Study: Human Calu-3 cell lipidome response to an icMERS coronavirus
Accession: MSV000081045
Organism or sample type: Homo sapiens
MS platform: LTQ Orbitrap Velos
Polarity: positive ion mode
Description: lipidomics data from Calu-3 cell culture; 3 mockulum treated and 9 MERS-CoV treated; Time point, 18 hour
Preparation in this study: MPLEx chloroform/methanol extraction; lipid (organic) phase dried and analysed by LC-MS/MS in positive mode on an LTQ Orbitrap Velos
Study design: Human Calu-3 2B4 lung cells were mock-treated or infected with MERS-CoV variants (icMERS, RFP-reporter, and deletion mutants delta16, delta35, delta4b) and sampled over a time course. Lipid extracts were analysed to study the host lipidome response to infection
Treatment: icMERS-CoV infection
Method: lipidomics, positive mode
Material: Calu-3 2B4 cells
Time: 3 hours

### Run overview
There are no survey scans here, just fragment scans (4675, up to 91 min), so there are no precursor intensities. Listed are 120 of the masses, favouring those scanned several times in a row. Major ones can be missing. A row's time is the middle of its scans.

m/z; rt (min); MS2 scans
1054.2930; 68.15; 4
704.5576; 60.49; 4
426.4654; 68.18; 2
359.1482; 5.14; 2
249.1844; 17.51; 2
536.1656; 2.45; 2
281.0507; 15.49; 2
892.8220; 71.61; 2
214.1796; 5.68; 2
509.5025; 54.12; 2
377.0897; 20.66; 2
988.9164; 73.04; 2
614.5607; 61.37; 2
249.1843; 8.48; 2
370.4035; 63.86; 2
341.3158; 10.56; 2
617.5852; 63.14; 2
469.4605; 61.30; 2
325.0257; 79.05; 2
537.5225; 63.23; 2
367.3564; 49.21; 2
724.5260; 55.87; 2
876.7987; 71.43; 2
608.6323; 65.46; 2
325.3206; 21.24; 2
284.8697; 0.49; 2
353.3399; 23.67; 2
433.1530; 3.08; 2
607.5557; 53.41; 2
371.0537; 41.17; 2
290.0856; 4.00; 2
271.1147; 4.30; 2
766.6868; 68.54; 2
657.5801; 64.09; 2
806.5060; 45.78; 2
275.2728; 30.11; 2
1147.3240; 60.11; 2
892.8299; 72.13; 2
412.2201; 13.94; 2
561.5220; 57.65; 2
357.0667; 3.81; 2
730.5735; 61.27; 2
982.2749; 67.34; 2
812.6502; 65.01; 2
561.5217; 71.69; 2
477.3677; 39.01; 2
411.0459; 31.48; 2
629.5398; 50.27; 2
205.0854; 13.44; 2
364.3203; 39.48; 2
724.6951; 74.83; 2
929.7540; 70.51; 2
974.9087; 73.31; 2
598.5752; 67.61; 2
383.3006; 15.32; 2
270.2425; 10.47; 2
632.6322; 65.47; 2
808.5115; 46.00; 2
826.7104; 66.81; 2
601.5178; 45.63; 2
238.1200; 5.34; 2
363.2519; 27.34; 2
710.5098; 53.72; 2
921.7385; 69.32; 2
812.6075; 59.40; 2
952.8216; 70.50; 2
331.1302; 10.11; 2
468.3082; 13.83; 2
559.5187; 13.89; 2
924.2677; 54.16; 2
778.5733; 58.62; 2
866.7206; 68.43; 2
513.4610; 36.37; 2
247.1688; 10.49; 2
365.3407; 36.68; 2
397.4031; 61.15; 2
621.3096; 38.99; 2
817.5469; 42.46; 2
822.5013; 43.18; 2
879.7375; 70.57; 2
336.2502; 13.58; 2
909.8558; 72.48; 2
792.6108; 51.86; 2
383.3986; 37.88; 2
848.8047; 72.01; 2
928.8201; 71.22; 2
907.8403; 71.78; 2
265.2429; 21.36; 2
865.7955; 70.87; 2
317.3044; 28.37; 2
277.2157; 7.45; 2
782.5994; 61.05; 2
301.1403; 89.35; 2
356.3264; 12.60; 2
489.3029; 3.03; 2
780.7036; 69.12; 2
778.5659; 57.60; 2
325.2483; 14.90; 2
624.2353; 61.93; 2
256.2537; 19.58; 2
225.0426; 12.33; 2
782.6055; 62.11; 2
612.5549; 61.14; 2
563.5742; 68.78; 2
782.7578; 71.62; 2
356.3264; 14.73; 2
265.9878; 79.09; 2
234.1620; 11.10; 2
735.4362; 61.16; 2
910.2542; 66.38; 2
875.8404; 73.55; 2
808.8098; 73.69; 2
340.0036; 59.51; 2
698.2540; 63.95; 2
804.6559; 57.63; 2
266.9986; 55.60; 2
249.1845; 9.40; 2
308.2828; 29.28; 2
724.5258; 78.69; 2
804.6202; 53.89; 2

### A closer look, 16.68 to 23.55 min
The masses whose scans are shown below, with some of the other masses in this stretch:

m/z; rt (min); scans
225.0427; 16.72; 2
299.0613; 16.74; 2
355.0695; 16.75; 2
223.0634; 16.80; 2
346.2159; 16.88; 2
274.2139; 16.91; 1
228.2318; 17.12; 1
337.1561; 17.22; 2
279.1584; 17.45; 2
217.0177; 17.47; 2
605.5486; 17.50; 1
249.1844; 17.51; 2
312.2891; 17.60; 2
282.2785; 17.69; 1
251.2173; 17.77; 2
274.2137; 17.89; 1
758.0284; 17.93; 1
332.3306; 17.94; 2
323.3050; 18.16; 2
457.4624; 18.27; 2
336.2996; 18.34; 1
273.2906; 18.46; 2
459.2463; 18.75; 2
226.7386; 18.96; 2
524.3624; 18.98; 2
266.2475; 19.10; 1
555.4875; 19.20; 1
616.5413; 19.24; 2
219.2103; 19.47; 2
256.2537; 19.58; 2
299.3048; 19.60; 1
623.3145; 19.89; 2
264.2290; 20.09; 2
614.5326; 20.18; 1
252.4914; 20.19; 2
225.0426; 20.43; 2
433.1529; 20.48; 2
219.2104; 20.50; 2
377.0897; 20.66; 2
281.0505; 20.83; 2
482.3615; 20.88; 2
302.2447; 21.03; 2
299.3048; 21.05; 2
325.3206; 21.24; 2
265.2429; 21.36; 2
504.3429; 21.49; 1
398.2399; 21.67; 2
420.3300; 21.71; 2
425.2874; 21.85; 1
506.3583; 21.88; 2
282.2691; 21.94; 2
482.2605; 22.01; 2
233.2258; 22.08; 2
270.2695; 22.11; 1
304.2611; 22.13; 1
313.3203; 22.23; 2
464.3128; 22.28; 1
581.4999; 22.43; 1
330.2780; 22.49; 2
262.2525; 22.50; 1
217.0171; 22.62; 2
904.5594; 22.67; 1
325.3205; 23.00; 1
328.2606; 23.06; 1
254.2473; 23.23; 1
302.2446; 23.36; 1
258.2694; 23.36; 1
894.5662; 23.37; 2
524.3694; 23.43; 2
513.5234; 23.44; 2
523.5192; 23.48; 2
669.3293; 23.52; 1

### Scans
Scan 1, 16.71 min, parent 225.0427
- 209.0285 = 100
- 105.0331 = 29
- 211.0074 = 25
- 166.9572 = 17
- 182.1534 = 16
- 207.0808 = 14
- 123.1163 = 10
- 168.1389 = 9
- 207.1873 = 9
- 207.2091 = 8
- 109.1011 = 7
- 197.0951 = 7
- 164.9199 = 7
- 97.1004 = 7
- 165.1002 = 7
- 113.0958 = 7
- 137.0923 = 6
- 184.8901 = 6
No confident formula. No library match.

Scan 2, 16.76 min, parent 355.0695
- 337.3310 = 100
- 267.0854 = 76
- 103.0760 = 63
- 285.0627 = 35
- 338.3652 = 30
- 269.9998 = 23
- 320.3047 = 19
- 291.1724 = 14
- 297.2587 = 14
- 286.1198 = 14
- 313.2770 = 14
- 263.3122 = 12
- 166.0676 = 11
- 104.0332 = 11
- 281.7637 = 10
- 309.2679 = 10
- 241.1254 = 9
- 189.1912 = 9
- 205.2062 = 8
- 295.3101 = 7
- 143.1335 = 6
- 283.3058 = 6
Likely siloxane background ion. A better scan would help confirm this.

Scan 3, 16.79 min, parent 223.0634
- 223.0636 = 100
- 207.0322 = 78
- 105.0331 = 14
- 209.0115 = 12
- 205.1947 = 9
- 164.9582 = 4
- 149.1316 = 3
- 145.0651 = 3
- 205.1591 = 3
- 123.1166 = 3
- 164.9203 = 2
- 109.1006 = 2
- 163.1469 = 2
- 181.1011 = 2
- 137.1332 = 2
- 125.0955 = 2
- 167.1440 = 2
Likely siloxane background ion.

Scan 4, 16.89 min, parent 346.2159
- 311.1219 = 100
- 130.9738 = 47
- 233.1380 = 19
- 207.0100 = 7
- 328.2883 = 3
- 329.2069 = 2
Ion formula probably C24H28NO+. A better scan would help confirm this. Much of the strong signal is not assigned to this ion.

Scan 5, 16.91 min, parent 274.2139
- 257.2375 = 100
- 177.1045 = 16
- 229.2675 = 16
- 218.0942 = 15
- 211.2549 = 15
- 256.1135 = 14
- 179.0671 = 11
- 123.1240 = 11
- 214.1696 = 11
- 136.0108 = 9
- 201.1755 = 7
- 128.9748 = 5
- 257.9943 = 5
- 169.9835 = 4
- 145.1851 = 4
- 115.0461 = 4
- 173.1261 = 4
Ion formula C16H29NNaO+; adduct and structure open. Another ion of the same compound would help confirm this. Much of the strong signal is not assigned to this ion.

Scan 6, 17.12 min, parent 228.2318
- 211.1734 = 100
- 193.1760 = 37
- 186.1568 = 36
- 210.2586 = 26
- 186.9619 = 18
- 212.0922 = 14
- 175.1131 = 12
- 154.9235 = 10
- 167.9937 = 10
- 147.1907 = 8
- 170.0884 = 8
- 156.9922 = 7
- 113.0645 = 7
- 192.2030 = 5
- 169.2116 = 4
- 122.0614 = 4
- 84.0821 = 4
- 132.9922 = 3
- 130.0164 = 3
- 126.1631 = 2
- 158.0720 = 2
Ion formula probably C14H30NO+. A better scan would help confirm this. Much of the strong signal is not assigned to this ion.

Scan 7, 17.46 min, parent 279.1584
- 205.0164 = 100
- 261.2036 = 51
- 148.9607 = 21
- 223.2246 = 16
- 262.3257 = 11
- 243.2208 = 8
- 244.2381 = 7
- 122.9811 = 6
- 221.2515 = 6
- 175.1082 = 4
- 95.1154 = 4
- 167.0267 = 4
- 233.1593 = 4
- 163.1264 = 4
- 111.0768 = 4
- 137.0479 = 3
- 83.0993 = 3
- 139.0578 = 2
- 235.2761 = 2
Ion formula C16H23O4+; adduct and structure open. A better scan would help confirm this. Much of the strong signal is not assigned to this ion.

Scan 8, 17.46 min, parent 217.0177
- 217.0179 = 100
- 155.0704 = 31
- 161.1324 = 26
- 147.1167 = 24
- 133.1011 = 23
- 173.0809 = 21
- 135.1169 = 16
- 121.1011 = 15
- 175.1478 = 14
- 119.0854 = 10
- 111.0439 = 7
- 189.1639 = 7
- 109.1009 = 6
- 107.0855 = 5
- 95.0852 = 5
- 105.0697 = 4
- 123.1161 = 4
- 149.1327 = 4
Low-mass fragments fit 111.0439 C6H7O2+. No confident formula. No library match.

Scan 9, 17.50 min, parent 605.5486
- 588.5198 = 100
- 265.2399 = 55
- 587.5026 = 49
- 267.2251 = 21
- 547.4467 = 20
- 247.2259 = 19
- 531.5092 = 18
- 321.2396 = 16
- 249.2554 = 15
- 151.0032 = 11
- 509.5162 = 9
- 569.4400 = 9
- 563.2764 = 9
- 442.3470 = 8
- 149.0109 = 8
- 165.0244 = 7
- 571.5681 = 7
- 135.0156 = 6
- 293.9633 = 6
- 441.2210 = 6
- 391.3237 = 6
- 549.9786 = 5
Ion formula C39H73O4+; adduct and structure open. A better scan would help confirm this.

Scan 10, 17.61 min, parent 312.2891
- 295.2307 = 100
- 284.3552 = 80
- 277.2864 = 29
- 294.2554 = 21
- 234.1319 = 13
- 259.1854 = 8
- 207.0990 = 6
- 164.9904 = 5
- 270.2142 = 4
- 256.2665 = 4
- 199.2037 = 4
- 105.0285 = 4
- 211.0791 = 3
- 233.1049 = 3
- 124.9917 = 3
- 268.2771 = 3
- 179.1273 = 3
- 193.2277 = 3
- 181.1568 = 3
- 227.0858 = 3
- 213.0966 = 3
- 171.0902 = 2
Ion formula probably C19H38NO2+. Much of the strong signal is not assigned to this ion.

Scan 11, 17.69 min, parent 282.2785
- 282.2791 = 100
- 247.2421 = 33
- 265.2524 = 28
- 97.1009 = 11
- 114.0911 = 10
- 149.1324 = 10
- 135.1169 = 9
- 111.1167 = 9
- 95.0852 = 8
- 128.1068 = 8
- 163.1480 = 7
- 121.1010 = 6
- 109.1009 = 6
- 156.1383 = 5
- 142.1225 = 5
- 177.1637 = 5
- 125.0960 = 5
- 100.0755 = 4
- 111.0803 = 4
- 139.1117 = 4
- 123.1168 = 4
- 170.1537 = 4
A weak lead: FA 18:1 amide, C18H35NO, [M+H]+.
Fragment ions: 95.0852 C7H11+; 97.1009 C7H13+; 100.0755 C5H10NO+; 109.1009 C8H13+; 111.0803 C7H11O+; 111.1167 C8H15+; 114.0911 C6H12NO+; 121.1010 C9H13+; 123.1168 C9H15+; 125.0960 C8H13O+; 128.1068 C7H14NO+; 135.1169 C10H15+; 139.1117 C9H15O+; 142.1225 C8H16NO+; 149.1324 C11H17+; 156.1383 C9H18NO+; 170.1537 C10H20NO+; 247.2421 C18H31+; 265.2524 C18H33O+; 282.2791 precursor

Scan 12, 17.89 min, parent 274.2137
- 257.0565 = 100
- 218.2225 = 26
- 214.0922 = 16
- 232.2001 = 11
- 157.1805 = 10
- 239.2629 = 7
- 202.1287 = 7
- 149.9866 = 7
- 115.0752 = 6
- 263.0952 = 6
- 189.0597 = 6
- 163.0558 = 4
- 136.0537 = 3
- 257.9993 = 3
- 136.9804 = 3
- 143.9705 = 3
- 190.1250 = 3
Ion formula C16H29NNaO+; adduct and structure open. Another ion of the same compound would help confirm this. Much of the strong signal is not assigned to this ion.

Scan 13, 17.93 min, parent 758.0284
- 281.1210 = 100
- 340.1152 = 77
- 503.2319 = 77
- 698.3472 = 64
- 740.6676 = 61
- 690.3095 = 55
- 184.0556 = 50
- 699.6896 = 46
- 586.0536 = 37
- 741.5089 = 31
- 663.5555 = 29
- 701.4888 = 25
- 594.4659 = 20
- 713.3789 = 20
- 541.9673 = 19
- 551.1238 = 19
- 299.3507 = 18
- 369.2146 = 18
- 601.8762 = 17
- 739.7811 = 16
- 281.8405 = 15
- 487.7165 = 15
Likely siloxane background ion. A better scan would help confirm this.

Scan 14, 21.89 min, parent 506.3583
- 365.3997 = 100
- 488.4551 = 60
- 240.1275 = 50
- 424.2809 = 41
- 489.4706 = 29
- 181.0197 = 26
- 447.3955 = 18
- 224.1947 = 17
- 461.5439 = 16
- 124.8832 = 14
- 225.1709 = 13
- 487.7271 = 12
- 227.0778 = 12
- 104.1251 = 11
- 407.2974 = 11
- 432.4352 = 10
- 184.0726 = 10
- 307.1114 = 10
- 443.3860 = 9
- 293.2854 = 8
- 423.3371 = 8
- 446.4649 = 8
Ion formula C26H53NO6P+; adduct and structure open. A better scan would help confirm this.

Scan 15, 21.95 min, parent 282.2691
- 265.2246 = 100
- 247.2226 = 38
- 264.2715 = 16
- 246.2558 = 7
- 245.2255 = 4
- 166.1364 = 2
Ion formula probably C18H34NO+. What was isolated is the M+2 isotope of that ion.

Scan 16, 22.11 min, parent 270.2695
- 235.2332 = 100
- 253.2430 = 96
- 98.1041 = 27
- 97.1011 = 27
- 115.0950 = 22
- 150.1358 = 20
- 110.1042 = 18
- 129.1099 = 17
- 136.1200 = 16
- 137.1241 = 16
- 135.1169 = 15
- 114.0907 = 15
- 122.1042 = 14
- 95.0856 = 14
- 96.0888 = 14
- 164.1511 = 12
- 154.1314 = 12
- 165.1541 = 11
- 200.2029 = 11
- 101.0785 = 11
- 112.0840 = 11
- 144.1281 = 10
Precursor loses NH3 to 253.2430, H2O + NH3 to 235.2332. No confident formula. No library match.

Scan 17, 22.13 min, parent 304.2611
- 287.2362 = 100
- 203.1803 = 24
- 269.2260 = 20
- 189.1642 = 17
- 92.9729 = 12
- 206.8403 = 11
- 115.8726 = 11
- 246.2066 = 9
Ion formula probably C20H34NO+.
Fragment ions: 189.1642 C14H21+; 269.2260 C20H29+; 287.2362 C20H31O+

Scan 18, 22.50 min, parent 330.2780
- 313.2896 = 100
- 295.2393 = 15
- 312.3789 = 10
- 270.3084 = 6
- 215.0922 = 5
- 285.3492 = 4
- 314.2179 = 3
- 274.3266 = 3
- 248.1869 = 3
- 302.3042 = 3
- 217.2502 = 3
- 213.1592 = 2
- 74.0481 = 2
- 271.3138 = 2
Ion formula C22H36NO+; adduct and structure open. A better scan would help confirm this. Much of the strong signal is not assigned to this ion.

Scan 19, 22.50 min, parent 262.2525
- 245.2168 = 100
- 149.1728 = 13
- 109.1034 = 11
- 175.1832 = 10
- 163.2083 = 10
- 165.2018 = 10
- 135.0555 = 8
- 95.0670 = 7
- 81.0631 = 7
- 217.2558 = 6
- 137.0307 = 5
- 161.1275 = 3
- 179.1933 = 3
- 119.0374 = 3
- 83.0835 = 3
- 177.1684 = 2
Ion formula C18H32N+; adduct and structure open. A better scan would help confirm this. Much of the strong signal is not assigned to this ion.

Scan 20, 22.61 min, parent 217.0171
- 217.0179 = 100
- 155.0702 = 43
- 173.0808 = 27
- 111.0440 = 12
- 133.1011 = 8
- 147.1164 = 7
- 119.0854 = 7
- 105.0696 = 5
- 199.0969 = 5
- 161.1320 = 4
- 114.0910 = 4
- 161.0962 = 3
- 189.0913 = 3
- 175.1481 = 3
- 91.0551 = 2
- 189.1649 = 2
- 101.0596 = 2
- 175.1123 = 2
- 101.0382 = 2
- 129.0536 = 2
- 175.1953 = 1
Low-mass fragments fit 111.0440 C6H7O2+. No confident formula. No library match.

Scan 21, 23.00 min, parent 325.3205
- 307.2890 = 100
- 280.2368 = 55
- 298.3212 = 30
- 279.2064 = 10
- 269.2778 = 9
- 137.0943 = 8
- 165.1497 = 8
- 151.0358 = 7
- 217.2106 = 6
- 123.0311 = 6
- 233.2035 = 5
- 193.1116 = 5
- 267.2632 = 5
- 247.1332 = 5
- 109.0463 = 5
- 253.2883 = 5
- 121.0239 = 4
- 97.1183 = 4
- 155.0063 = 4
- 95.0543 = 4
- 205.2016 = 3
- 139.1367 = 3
Ion formula probably C20H41N2O+. A better scan would help confirm this.

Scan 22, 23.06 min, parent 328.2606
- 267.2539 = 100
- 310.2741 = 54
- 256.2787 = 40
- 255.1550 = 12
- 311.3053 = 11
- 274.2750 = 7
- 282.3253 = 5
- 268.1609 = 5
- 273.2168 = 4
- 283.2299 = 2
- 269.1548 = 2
Ion formula C20H35NNaO+; adduct and structure open. Another ion of the same compound would help confirm this. Much of the strong signal is not assigned to this ion.

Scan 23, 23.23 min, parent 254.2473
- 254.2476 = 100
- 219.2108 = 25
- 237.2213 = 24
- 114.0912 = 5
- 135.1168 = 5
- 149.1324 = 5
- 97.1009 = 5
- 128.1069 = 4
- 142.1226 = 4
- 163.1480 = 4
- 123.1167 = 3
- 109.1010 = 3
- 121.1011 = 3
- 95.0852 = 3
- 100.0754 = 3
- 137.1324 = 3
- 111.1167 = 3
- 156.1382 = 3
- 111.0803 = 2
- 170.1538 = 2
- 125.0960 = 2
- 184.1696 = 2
A weak lead: FA 16:1 amide, C16H31NO, [M+H]+.
Fragment ions: 95.0852 C7H11+; 97.1009 C7H13+; 100.0754 C5H10NO+; 109.1010 C8H13+; 111.0803 C7H11O+; 111.1167 C8H15+; 114.0912 C6H12NO+; 121.1011 C9H13+; 123.1167 C9H15+; 125.0960 C8H13O+; 128.1069 C7H14NO+; 135.1168 C10H15+; 137.1324 C10H17+; 142.1226 C8H16NO+; 156.1382 C9H18NO+; 170.1538 C10H20NO+; 184.1696 C11H22NO+; 219.2108 C16H27+; 237.2213 C16H29O+; 254.2476 precursor

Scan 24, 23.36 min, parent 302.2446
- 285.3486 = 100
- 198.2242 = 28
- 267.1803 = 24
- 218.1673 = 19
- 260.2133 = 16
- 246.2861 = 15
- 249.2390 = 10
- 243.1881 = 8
Ion formula C18H33NNaO+; adduct and structure open. Another ion of the same compound would help confirm this. Much of the strong signal is not assigned to this ion.

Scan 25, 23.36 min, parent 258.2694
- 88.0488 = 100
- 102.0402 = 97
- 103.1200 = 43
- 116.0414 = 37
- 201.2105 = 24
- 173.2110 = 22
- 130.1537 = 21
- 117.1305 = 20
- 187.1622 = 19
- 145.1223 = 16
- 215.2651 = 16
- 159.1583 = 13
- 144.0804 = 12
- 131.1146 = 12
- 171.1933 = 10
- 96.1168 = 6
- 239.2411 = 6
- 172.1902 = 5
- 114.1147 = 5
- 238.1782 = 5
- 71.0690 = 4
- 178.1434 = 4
Precursor loses HNCO to 215.2651. No confident formula. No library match.

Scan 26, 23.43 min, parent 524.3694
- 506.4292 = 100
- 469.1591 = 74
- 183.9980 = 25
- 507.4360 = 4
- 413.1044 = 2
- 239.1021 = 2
Ion formula probably C26H55NO7P+. A better scan would help confirm this. Much of the strong signal is not assigned to this ion.

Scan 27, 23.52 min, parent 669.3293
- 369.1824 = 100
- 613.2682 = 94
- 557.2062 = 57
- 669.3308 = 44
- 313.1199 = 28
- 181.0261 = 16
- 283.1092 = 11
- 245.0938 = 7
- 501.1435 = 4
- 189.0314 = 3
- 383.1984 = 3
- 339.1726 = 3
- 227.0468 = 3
Precursor loses C4H8 to 613.2682. Formula candidates: C41H46N2NaO5+ 0.26. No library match.

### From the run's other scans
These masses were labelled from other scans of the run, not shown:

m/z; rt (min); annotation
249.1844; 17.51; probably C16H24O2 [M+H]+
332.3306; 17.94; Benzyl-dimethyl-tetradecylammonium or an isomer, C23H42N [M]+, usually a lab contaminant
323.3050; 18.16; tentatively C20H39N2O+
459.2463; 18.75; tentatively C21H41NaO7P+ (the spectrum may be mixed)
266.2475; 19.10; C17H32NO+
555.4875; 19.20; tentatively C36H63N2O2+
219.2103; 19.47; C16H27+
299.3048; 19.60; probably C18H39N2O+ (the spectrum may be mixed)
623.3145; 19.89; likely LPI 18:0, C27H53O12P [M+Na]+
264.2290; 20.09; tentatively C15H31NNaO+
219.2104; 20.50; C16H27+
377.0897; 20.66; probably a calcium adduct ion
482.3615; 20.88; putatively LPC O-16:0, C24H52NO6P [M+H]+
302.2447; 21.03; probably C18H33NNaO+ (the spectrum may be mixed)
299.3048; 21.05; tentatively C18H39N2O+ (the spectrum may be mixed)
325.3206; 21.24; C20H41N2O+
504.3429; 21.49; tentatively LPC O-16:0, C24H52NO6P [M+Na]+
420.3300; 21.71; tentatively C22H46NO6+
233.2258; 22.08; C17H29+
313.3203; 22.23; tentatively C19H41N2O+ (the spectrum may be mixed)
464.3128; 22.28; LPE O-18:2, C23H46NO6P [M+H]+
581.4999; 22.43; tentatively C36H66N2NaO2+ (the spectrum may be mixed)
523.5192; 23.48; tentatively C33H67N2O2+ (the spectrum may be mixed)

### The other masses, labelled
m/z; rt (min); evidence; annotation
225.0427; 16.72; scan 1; no label
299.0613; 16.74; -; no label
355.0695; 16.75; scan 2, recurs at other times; probably a siloxane background ion (perhaps background, or a peak's tail)
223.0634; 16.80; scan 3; probably a siloxane background ion
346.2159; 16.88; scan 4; tentatively C24H28NO+ (the spectrum may be mixed)
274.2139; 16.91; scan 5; probably C16H29NNaO+ (the spectrum may be mixed)
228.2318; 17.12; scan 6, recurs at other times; tentatively C14H30NO+ (the spectrum may be mixed) (perhaps background, or a peak's tail)
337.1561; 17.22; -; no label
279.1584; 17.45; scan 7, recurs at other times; probably C16H23O4+ (the spectrum may be mixed) (perhaps background, or a peak's tail)
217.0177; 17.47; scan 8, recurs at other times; no label (perhaps background, or a peak's tail)
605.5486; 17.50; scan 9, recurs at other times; probably C39H73O4+ (perhaps background, or a peak's tail)
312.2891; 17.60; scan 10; tentatively C19H38NO2+ (the spectrum may be mixed)
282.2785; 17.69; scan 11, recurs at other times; tentatively FA 18:1 amide, C18H35NO [M+H]+, usually a lab contaminant (perhaps background, or a peak's tail)
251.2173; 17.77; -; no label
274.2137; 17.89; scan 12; probably C16H29NNaO+ (the spectrum may be mixed)
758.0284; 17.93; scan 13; probably a siloxane background ion
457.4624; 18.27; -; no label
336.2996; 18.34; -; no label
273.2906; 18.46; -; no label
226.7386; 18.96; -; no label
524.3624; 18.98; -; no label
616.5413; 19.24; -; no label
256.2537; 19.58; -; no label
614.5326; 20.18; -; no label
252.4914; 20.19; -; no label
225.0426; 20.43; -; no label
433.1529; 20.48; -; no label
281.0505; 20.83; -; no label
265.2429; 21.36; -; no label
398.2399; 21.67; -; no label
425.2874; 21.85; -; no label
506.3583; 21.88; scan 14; probably C26H53NO6P+
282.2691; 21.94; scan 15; perhaps an isotope peak of C18H34NO+
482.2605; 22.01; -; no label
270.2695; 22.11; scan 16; no label
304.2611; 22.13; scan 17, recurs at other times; tentatively C20H34NO+ (perhaps background, or a peak's tail)
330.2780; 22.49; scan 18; probably C22H36NO+ (the spectrum may be mixed)
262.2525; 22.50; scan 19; probably C18H32N+ (the spectrum may be mixed)
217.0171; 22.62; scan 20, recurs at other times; no label (perhaps background, or a peak's tail)
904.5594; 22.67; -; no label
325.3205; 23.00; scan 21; tentatively C20H41N2O+
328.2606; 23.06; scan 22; probably C20H35NNaO+ (the spectrum may be mixed)
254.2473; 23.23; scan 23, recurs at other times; tentatively FA 16:1 amide, C16H31NO [M+H]+ (perhaps background, or a peak's tail)
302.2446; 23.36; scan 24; probably C18H33NNaO+ (the spectrum may be mixed)
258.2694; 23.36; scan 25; no label
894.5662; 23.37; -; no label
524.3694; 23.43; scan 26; tentatively C26H55NO7P+ (the spectrum may be mixed)
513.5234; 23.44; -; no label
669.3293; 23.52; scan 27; no label